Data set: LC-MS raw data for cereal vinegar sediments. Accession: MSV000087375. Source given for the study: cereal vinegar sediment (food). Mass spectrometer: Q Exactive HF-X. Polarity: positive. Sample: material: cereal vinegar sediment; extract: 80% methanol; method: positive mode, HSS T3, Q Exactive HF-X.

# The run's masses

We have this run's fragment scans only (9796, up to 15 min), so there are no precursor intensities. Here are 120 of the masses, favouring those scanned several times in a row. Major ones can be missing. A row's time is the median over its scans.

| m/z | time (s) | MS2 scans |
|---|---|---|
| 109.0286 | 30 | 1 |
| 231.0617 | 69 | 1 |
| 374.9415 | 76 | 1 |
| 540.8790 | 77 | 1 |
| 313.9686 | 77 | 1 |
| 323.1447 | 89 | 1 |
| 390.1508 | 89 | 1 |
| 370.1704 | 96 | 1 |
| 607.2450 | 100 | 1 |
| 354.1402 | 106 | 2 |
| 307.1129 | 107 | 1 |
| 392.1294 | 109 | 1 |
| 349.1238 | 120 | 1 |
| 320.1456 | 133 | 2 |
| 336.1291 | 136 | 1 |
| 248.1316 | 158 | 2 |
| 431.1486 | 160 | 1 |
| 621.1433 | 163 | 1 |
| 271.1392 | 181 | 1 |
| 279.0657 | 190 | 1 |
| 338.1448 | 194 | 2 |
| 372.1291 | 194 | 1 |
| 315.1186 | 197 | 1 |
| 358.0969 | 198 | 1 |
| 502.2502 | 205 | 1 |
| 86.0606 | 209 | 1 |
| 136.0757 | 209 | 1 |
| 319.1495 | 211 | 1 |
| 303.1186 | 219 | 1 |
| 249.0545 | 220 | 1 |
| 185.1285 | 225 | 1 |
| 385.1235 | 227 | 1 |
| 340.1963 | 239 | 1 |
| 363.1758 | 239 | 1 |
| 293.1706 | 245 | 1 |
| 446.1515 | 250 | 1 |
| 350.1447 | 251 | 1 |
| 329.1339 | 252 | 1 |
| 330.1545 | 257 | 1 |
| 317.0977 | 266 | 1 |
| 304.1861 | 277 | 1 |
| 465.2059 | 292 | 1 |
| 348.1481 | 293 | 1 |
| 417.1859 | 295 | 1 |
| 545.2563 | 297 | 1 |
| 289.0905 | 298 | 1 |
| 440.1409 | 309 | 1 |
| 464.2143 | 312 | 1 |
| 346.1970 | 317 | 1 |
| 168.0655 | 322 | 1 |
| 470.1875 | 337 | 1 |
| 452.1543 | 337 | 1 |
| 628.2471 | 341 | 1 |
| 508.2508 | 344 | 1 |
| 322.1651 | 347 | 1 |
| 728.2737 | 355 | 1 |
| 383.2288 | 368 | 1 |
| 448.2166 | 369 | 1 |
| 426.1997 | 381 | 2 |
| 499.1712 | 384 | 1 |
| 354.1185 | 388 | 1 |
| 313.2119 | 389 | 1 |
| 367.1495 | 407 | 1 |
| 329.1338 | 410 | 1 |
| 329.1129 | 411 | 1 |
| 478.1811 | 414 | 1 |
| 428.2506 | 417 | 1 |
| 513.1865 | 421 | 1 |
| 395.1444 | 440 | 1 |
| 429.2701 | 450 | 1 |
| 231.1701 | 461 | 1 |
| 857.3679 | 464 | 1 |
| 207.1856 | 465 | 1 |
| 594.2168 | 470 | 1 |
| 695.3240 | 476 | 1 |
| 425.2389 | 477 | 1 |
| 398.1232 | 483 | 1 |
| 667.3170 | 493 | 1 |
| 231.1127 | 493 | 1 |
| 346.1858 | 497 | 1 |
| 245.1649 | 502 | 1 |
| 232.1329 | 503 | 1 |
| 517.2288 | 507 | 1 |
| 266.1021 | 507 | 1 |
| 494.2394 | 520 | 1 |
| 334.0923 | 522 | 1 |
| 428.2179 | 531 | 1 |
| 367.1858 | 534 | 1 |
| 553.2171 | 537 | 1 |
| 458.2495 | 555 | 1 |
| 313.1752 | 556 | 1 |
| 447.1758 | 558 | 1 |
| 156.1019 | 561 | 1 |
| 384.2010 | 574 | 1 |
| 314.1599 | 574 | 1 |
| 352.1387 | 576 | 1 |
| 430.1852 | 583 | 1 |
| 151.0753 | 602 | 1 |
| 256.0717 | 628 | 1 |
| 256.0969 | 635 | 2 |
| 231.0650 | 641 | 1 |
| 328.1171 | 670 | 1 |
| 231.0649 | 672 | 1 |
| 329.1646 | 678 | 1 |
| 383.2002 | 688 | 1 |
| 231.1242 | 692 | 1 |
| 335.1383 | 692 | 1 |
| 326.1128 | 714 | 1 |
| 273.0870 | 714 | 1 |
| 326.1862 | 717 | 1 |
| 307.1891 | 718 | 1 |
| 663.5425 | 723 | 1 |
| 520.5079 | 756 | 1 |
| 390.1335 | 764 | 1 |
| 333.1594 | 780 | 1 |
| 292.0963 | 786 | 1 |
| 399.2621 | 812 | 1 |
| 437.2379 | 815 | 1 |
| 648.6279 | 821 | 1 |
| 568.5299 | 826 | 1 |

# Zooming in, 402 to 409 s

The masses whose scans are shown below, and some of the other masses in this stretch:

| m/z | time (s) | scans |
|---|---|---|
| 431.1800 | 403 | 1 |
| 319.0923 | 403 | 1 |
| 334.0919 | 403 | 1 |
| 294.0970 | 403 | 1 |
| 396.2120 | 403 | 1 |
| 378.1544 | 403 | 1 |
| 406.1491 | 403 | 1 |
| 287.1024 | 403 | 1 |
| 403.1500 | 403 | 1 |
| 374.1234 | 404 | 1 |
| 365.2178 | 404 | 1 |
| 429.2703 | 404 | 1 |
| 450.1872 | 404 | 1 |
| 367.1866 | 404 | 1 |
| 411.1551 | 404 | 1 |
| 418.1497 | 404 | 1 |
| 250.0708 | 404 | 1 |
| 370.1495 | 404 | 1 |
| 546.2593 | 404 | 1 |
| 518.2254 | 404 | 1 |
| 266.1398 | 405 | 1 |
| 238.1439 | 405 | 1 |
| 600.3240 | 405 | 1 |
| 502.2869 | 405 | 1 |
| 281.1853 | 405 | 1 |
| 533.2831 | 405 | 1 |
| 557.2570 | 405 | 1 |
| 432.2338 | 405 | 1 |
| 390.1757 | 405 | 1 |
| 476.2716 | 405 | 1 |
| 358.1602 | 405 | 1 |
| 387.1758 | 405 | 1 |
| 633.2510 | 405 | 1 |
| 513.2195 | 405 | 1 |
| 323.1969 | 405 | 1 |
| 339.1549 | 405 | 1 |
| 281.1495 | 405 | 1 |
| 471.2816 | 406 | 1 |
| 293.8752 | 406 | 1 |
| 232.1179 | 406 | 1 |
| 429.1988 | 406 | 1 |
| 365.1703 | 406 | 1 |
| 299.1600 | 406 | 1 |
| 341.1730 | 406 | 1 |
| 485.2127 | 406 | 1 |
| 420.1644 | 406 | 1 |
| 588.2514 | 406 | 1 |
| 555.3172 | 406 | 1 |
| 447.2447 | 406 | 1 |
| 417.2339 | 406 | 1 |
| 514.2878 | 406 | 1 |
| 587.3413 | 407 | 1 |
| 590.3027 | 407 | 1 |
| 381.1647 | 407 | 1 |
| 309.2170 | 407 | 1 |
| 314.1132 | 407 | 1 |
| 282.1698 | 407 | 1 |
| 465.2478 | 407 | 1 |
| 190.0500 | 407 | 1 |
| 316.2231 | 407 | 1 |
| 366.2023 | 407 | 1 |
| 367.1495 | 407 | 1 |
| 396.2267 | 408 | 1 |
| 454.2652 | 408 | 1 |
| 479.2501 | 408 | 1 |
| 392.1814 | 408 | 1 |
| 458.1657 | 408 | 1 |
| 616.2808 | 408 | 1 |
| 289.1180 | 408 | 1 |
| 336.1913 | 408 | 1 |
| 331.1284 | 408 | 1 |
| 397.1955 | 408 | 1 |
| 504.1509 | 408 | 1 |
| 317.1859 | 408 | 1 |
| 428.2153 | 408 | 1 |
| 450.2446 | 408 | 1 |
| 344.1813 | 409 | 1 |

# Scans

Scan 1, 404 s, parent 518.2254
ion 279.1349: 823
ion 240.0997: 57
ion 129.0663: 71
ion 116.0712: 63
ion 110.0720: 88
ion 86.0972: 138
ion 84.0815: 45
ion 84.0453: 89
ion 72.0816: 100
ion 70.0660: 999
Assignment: Ion C24H32N5O8+, likely [M+H]+ of C24H31N5O8; structure open. (p = 0.99).
Peaks: 70.0660: C4H8N+; 72.0816: C4H10N+; 84.0453: C4H6NO+; 84.0815: C5H10N+; 86.0972: C5H12N+; 110.0720: C5H8N3+; 116.0712: C5H10NO2+; 129.0663: C5H9N2O2+; 240.0997: C10H14N3O4+; 279.1349: C14H19N2O4+

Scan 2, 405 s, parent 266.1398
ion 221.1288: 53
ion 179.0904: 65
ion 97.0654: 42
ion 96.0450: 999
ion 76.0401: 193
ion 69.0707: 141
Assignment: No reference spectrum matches. Formula: undetermined. Small ions: 96.0450 C5H6NO+, 76.0401 C2H6NO2+, 69.0707 C5H9+.

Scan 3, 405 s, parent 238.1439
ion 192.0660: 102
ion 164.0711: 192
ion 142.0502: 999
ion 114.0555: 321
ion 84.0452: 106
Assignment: Ion formula probably C13H20NO3+. (p = 0.87).
Peaks: 84.0452: C4H6NO+; 114.0555: C5H8NO2+; 142.0502: C6H8NO3+ (C7H12 lost); 164.0711: C9H10NO2+ (C4H10O lost)

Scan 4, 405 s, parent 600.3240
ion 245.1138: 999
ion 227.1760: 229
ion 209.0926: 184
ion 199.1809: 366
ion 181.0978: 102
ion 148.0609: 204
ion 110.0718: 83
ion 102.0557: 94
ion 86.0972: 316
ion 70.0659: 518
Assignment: Ion C27H46N5O10+, likely [M+H]+ of C27H45N5O10; structure open. (p = 1.00). Class: Polypeptides.
Peaks: 70.0659: C4H8N+; 86.0972: C5H12N+; 102.0557: C4H8NO2+; 110.0718: C5H8N3+; 148.0609: C5H10NO4+; 181.0978: C9H13N2O2+; 199.1809: C11H23N2O+; 209.0926: C10H13N2O3+; 227.1760: C12H23N2O2+; 245.1138: C10H17N2O5+

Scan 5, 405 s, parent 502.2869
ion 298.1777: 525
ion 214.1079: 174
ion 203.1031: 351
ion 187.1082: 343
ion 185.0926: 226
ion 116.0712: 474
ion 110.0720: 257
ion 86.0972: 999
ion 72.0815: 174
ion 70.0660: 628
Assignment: Ion C22H40N5O8+, likely [M+H]+ of C22H39N5O8; structure open. (p = 0.94).
Peaks: 70.0660: C4H8N+; 72.0815: C4H10N+; 86.0972: C5H12N+; 110.0720: C5H8N3+; 116.0712: C5H10NO2+; 185.0926: C8H13N2O3+; 187.1082: C8H15N2O3+; 203.1031: C8H15N2O4+; 214.1079: C10H16NO4+; 298.1777: C14H24N3O4+

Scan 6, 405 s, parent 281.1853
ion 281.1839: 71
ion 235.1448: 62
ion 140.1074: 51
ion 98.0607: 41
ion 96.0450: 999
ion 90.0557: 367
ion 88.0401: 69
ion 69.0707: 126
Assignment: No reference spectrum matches. Formula candidates: C15H25N2O3+ 0.47. Small ions: 140.1074 C8H14NO+, 96.0450 C5H6NO+, 90.0557 C3H8NO2+, 88.0401 C3H6NO2+, 69.0707 C5H9+.

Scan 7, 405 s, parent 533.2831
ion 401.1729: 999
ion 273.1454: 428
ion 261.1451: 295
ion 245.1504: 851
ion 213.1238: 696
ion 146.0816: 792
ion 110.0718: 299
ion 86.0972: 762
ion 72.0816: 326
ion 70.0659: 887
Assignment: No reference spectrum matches. Formula candidates: C26H42N2NaO8+ 0.17. Small ions: 146.0816 C6H12NO3+, 110.0718 C5H8N3+, 86.0972 C5H12N+, 72.0816 C4H10N+, 70.0659 C4H8N+. Possible markers: 110.0718 (histidine immonium), 86.0972 (leucine or isoleucine immonium), 70.0659 (proline immonium).

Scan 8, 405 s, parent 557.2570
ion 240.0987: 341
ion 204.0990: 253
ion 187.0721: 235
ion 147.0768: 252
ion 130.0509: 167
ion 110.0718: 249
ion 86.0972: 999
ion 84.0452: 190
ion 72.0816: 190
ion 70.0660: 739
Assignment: Ion formula probably C26H38N4NaO8+. Another ion of the same compound would help confirm this. (p = 0.62).
Peaks: 70.0660: C4H8N+; 72.0816: C4H10N+; 84.0452: C4H6NO+; 86.0972: C5H12N+; 110.0718: C5H8N3+; 130.0509: C5H8NO3+; 147.0768: C5H11N2O3+; 187.0721: C7H11N2O4+; 204.0990: C7H14N3O4+; 240.0987: C10H14N3O4+

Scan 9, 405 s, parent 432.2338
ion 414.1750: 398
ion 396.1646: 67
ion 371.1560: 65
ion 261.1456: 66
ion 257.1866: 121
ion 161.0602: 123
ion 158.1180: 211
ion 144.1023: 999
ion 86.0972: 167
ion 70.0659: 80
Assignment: Ion C19H34N3O8+, likely [M+H]+ of C19H33N3O8; structure open. (p = 0.83).
Peaks: 70.0659: C4H8N+; 86.0972: C5H12N+; 144.1023: C7H14NO2+; 158.1180: C8H16NO2+; 161.0602: C10H9O2+; 257.1866: C13H25N2O3+; 261.1456: C11H21N2O5+

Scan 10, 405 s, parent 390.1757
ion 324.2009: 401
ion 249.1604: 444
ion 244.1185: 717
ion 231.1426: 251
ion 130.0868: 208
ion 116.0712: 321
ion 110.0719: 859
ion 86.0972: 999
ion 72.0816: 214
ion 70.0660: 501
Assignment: Ion formula probably C17H28NO9+. This spectrum alone may not be enough to confirm it. (p = 0.61).
Peaks: 244.1185: C11H18NO5+

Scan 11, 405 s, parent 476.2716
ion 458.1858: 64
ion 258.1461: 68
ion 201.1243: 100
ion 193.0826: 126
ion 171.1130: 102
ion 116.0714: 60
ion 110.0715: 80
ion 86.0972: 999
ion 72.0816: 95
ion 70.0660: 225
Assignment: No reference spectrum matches. Formula candidates: C20H38N5O8+ 0.09. Small ions: 116.0714 C5H10NO2+, 110.0715 C5H8N3+, 86.0972 C5H12N+, 72.0816 C4H10N+, 70.0660 C4H8N+. Possible markers: 86.0972 (leucine or isoleucine immonium), 70.0660 (proline immonium).

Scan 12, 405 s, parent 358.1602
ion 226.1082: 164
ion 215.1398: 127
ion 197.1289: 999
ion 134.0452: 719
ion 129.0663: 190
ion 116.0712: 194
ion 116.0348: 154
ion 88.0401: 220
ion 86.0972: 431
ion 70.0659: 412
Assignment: Ion C15H24N3O7+, likely [M+H]+ of C15H23N3O7; structure open. (p = 0.77).
Peaks: 70.0659: C4H8N+; 86.0972: C5H12N+; 88.0401: C3H6NO2+; 116.0348: C4H6NO3+; 116.0712: C5H10NO2+; 129.0663: C5H9N2O2+; 134.0452: C4H8NO4+; 197.1289: C10H17N2O2+; 215.1398: C10H19N2O3+; 226.1082: C11H16NO4+

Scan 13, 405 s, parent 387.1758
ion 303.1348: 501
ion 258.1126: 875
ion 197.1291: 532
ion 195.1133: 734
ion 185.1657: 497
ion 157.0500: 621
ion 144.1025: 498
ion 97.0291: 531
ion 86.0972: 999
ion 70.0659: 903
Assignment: Ion formula probably C17H27N2O8+. Another ion of the same compound would help confirm this. (p = 0.89).
Peaks: 70.0659: C4H8N+; 86.0972: C5H12N+; 97.0291: C5H5O2+; 144.1025: C7H14NO2+; 157.0500: C7H9O4+; 185.1657: C10H21N2O+; 195.1133: C10H15N2O2+; 197.1291: C10H17N2O2+; 303.1348: C16H19N2O4+

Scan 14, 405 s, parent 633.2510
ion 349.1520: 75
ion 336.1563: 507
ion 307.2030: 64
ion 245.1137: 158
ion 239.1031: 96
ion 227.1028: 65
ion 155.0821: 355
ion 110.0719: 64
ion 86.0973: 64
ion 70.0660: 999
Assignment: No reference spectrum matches. Formula: undetermined. Small ions: 155.0821 C7H11N2O2+, 110.0719 C5H8N3+, 86.0973 C5H12N+, 70.0660 C4H8N+. Possible markers: 70.0660 (proline immonium).

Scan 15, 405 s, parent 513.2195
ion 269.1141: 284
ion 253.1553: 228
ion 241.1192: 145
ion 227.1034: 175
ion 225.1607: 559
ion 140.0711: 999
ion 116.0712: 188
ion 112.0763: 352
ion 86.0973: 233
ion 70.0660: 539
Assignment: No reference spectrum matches. Formula: undetermined. Small ions: 140.0711 C7H10NO2+, 116.0712 C5H10NO2+, 112.0763 C6H10NO+, 86.0973 C5H12N+, 70.0660 C4H8N+. Possible markers: 86.0973 (leucine or isoleucine immonium), 70.0660 (proline immonium).

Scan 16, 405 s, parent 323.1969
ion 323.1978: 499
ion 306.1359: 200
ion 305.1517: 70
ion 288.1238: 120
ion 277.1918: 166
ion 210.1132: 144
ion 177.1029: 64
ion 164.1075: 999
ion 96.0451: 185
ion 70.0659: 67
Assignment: Ion C17H27N2O4+, likely [M+H]+ of C17H26N2O4; structure open. (p = 0.86). Class: Carboxylic acids and derivatives.
Peaks: 70.0659: C4H8N+; 96.0451: C5H6NO+; 164.1075: C10H14NO+; 177.1029: C10H13N2O+; 210.1132: C11H16NO3+; 277.1918: C16H25N2O2+ (CH2O2 lost); 323.1978: precursor

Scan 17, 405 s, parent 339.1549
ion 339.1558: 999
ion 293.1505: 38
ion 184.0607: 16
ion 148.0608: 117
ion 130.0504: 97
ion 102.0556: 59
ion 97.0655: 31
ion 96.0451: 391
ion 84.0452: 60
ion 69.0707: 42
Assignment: Ion C16H23N2O6+, likely [M+H]+ of C16H22N2O6; structure open. (p = 0.76). Class: Carboxylic acids and derivatives.
Peaks: 69.0707: C5H9+; 84.0452: C4H6NO+; 96.0451: C5H6NO+; 97.0655: C6H9O+; 102.0556: C4H8NO2+; 130.0504: C5H8NO3+; 148.0608: C5H10NO4+; 184.0607: C8H10NO4+; 293.1505: C15H21N2O4+ (CH2O2 lost); 339.1558: precursor

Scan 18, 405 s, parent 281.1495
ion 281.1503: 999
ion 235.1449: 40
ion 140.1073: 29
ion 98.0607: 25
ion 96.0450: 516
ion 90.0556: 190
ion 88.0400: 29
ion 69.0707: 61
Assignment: Ion formula probably C14H21N2O4+. (p = 0.60).
Peaks: 69.0707: C5H9+; 88.0400: C3H6NO2+; 90.0556: C3H8NO2+; 96.0450: C5H6NO+; 98.0607: C5H8NO+; 140.1073: C8H14NO+; 235.1449: C13H19N2O2+ (CH2O2 lost); 281.1503: precursor

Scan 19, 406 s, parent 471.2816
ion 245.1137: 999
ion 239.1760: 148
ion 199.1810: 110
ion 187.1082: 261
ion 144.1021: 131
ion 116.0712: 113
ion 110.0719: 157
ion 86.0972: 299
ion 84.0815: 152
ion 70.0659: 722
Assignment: Ion C22H39N4O7+, likely [M+H]+ of C22H38N4O7; structure open. (p = 0.99). Class: Polypeptides.
Peaks: 70.0659: C4H8N+; 84.0815: C5H10N+; 86.0972: C5H12N+; 110.0719: C5H8N3+; 116.0712: C5H10NO2+; 144.1021: C7H14NO2+; 187.1082: C8H15N2O3+; 199.1810: C11H23N2O+; 239.1760: C13H23N2O2+; 245.1137: C10H17N2O5+

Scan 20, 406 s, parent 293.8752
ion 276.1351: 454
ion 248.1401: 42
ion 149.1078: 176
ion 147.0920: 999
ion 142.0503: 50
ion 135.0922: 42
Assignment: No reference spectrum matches. Formula: undetermined.

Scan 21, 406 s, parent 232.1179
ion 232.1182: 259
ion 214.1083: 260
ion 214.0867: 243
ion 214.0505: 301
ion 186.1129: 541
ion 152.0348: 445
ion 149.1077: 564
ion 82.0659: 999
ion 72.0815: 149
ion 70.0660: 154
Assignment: Ion C10H18NO5+, likely [M+H]+ of C10H17NO5; structure open. (p = 0.80).
Peaks: 70.0660: C4H8N+; 72.0815: C4H10N+; 82.0659: C5H8N+; 152.0348: C7H6NO3+; 186.1129: C9H16NO3+ (CH2O2 lost); 214.1083: C10H16NO4+ (H2O lost); 232.1182: precursor

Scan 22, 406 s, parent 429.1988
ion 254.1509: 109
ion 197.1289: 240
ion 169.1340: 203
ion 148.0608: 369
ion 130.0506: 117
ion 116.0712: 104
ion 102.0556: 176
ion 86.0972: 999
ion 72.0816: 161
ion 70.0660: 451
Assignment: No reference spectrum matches. Formula candidates: C19H25N8O4+ 0.10. Small ions: 169.1340 C9H17N2O+, 130.0506 C5H8NO3+, 116.0712 C5H10NO2+, 102.0556 C4H8NO2+, 86.0972 C5H12N+, 72.0816 C4H10N+, 70.0660 C4H8N+. Possible markers: 86.0972 (leucine or isoleucine immonium), 70.0660 (proline immonium).

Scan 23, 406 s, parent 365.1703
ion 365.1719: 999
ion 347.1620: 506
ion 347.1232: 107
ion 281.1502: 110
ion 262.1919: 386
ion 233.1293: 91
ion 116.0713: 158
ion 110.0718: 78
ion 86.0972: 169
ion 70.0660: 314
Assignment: Ion formula probably C18H25N2O6+. This spectrum alone may not be enough to confirm it. (p = 0.62).
Peaks: 70.0660: C4H8N+; 86.0972: C5H12N+; 116.0713: C5H10NO2+; 233.1293: C13H17N2O2+; 281.1502: C14H21N2O4+ (C4H4O2 lost); 347.1620: C18H23N2O5+ (H2O lost); 365.1719: precursor

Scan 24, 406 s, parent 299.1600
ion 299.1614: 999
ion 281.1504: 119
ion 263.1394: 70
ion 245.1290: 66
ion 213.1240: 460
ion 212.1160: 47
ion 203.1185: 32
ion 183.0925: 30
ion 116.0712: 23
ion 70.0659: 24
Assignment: Ion formula C14H23N2O5+; adduct and structure open. (p = 0.99).
Peaks: 70.0659: C4H8N+; 116.0712: C5H10NO2+; 183.0925: C12H11N2+; 203.1185: C12H15N2O+; 212.1160: C10H16N2O3+•; 213.1240: C10H17N2O3+ (C4H6O2 lost); 245.1290: C14H17N2O2+ (3 H2O lost); 263.1394: C14H19N2O3+ (2 H2O lost); 281.1504: C14H21N2O4+ (H2O lost); 299.1614: precursor

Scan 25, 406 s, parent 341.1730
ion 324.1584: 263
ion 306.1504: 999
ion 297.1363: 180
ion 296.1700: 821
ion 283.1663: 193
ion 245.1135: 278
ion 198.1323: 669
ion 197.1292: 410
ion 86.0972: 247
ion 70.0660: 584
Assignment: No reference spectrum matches. Formula: undetermined. Small ions: 86.0972 C5H12N+, 70.0660 C4H8N+. Possible markers: 86.0972 (leucine or isoleucine immonium), 70.0660 (proline immonium).

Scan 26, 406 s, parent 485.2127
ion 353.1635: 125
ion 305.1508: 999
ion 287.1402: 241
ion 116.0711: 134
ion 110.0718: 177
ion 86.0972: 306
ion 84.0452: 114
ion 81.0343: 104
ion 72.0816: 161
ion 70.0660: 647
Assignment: Ion C22H33N2O10+, likely [M+H]+ of C22H32N2O10; structure open. (p = 0.71).
Peaks: 70.0660: C4H8N+; 72.0816: C4H10N+; 81.0343: C5H5O+; 84.0452: C4H6NO+; 86.0972: C5H12N+; 116.0711: C5H10NO2+; 287.1402: C16H19N2O3+; 305.1508: C16H21N2O4+; 353.1635: C21H23NO4+•

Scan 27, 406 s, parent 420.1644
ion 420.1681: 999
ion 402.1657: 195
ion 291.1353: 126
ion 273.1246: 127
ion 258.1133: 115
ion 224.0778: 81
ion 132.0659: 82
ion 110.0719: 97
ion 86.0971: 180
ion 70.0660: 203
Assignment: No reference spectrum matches. Formula: undetermined. Mass differences fit C6H10O5 to 258.1133. Small ions: 132.0659 C5H10NO3+, 110.0719 C5H8N3+, 86.0971 C5H12N+, 70.0660 C4H8N+. Possible markers: 110.0719 (histidine immonium), 86.0971 (leucine or isoleucine immonium), 70.0660 (proline immonium).

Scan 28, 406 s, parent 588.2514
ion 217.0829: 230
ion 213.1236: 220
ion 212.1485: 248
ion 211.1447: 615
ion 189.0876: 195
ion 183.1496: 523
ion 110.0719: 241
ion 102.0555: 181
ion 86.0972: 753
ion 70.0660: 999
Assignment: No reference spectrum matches. Formula: undetermined. Small ions: 110.0719 C5H8N3+, 102.0555 C4H8NO2+, 86.0972 C5H12N+, 70.0660 C4H8N+. Possible markers: 110.0719 (histidine immonium), 86.0972 (leucine or isoleucine immonium), 70.0660 (proline immonium).

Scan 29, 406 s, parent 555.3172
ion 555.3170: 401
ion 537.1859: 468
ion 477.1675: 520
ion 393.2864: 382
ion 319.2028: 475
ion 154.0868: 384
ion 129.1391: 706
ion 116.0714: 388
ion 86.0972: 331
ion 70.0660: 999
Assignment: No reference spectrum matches. Formula: undetermined. Small ions: 154.0868 C8H12NO2+, 129.1391 C7H17N2+, 116.0714 C5H10NO2+, 86.0972 C5H12N+, 70.0660 C4H8N+. Possible markers: 86.0972 (leucine or isoleucine immonium), 70.0660 (proline immonium).

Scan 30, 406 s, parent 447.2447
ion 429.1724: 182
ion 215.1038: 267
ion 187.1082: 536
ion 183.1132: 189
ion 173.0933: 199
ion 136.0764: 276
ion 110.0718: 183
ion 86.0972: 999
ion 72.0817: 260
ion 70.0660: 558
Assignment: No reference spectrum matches. Formula candidates: C19H35N4O8+ 0.18. Small ions: 173.0933 C7H13N2O3+, 136.0764 C8H10NO+, 110.0718 C5H8N3+, 86.0972 C5H12N+, 72.0817 C4H10N+, 70.0660 C4H8N+. Possible markers: 136.0764 (tyrosine immonium), 110.0718 (histidine immonium), 86.0972 (leucine or isoleucine immonium).

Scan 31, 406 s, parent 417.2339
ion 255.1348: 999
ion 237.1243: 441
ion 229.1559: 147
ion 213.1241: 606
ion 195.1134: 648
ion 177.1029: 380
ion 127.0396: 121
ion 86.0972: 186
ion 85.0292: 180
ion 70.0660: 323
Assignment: Ion formula probably C18H33N4O7+. This spectrum alone may not be enough to confirm it. (p = 0.54).
Peaks: 70.0660: C4H8N+; 85.0292: C4H5O2+; 86.0972: C5H12N+; 127.0396: C6H7O3+; 177.1029: C10H13N2O+; 195.1134: C10H15N2O2+; 213.1241: C10H17N2O3+; 229.1559: C11H21N2O3+; 237.1243: C12H17N2O3+; 255.1348: C12H19N2O4+

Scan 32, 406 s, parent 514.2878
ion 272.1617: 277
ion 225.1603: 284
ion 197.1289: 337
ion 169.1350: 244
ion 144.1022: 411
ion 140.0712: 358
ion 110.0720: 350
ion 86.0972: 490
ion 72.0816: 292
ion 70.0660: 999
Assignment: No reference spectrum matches. Formula: undetermined. Small ions: 144.1022 C7H14NO2+, 140.0712 C7H10NO2+, 110.0720 C5H8N3+, 86.0972 C5H12N+, 72.0816 C4H10N+, 70.0660 C4H8N+. Possible markers: 110.0720 (histidine immonium), 86.0972 (leucine or isoleucine immonium), 70.0660 (proline immonium).

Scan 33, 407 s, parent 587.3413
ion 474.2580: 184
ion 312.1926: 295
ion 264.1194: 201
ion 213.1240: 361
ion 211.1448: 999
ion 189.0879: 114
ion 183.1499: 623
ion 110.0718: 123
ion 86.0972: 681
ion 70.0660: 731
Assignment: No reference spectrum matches. Formula: undetermined. Small ions: 110.0718 C5H8N3+, 86.0972 C5H12N+, 70.0660 C4H8N+. Possible markers: 86.0972 (leucine or isoleucine immonium), 70.0660 (proline immonium).

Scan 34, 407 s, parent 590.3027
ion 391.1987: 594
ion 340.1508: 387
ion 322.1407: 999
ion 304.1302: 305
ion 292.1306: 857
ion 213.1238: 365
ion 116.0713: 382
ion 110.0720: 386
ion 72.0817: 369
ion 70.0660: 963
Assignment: Ion formula probably C29H44N5O6S+. This spectrum alone may not be enough to confirm it. (p = 0.53).
Peaks: 70.0660: C4H8N+; 72.0817: C4H10N+; 110.0720: C5H8N3+; 116.0713: C5H10NO2+; 213.1238: C10H17N2O3+; 292.1306: C14H18N3O4+; 322.1407: C15H20N3O5+; 391.1987: C19H27N4O5+

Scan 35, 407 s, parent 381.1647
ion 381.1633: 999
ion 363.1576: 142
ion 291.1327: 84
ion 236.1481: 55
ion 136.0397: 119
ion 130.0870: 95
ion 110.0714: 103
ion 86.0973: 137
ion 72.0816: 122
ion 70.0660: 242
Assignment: Ion C16H26N2NaO7+, likely [M+Na]+ of C16H26N2O7; structure open. Another ion of the same compound would help confirm this. (p = 0.72).
Peaks: 70.0660: C4H8N+; 72.0816: C4H10N+; 86.0973: C5H12N+; 130.0870: C6H12NO2+; 136.0397: C7H6NO2+; 291.1327: C13H20N2NaO4+ (C3H6O3 lost); 381.1633: precursor

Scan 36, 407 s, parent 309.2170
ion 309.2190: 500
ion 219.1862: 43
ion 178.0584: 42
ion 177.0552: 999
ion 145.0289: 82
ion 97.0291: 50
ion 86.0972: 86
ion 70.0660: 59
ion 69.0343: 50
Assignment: Ion formula probably C17H29N2O3+. Some main peaks are unassigned, so the spectrum may be mixed.

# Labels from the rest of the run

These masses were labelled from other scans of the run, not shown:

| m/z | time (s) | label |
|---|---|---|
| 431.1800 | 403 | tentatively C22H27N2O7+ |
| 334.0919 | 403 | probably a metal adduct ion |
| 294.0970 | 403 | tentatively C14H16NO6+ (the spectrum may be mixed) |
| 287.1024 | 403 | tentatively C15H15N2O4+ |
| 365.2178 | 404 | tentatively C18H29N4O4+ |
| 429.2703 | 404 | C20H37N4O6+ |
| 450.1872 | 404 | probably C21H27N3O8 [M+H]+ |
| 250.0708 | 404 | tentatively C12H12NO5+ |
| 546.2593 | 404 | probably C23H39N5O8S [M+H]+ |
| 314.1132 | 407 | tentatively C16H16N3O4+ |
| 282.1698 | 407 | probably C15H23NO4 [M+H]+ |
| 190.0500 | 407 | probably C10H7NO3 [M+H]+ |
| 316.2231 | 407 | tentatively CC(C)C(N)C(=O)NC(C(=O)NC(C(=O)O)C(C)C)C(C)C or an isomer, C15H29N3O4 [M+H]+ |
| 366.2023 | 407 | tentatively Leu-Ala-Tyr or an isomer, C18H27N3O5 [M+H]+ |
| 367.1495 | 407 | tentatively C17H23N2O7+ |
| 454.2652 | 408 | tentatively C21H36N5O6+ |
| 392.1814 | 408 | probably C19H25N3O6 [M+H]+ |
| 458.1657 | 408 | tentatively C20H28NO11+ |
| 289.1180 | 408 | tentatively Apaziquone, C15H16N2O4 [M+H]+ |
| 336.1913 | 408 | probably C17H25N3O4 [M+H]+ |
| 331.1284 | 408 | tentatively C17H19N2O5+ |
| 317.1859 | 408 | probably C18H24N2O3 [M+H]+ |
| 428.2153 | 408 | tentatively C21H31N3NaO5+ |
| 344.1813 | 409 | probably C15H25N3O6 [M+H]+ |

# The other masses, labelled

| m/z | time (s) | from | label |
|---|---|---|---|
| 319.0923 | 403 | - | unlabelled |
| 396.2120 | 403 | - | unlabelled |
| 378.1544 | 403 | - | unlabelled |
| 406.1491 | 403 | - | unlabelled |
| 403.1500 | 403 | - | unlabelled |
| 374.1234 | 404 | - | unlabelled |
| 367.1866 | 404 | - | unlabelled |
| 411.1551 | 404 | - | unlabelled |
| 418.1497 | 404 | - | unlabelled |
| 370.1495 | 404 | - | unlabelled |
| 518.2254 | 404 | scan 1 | probably C24H31N5O8 [M+H]+ |
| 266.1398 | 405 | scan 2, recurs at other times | unlabelled (perhaps background, or a peak's tail) |
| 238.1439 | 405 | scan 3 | tentatively C13H20NO3+ |
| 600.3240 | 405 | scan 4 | probably C27H45N5O10 [M+H]+ |
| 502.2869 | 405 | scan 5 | probably C22H39N5O8 [M+H]+ |
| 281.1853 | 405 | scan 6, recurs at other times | unlabelled (perhaps background, or a peak's tail) |
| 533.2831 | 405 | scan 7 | unlabelled |
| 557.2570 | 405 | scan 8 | tentatively C26H38N4NaO8+ |
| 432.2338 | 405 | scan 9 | probably C19H33N3O8 [M+H]+ |
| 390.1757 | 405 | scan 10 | tentatively C17H28NO9+ |
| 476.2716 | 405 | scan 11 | unlabelled |
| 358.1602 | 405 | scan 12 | probably C15H23N3O7 [M+H]+ |
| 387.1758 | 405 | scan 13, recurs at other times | tentatively C17H27N2O8+ (perhaps background, or a peak's tail) |
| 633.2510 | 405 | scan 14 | unlabelled |
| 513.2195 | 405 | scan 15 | unlabelled |
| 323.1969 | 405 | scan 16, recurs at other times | probably C17H26N2O4 [M+H]+ (perhaps background, or a peak's tail) |
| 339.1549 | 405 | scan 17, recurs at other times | probably C16H22N2O6 [M+H]+ (perhaps background, or a peak's tail) |
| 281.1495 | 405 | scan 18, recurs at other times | tentatively C14H21N2O4+ (perhaps background, or a peak's tail) |
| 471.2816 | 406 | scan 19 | probably C22H38N4O7 [M+H]+ |
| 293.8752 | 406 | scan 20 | unlabelled |
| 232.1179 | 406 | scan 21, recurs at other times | probably C10H17NO5 [M+H]+ (perhaps background, or a peak's tail) |
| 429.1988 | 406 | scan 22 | unlabelled |
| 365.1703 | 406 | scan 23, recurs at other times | tentatively C18H25N2O6+ (perhaps background, or a peak's tail) |
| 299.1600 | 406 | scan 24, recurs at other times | C14H23N2O5+ (perhaps background, or a peak's tail) |
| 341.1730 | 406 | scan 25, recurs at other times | unlabelled (perhaps background, or a peak's tail) |
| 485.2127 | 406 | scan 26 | probably C22H32N2O10 [M+H]+ |
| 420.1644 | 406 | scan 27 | unlabelled |
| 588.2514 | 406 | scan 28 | unlabelled |
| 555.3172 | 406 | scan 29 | unlabelled |
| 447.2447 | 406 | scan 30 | unlabelled |
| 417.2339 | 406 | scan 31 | tentatively C18H33N4O7+ |
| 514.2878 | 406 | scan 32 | unlabelled |
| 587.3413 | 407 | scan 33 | unlabelled |
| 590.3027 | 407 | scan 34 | tentatively C29H44N5O6S+ |
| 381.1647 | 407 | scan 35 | probably C16H26N2O7 [M+Na]+ |
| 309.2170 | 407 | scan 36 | tentatively C17H29N2O3+ (the spectrum may be mixed) |
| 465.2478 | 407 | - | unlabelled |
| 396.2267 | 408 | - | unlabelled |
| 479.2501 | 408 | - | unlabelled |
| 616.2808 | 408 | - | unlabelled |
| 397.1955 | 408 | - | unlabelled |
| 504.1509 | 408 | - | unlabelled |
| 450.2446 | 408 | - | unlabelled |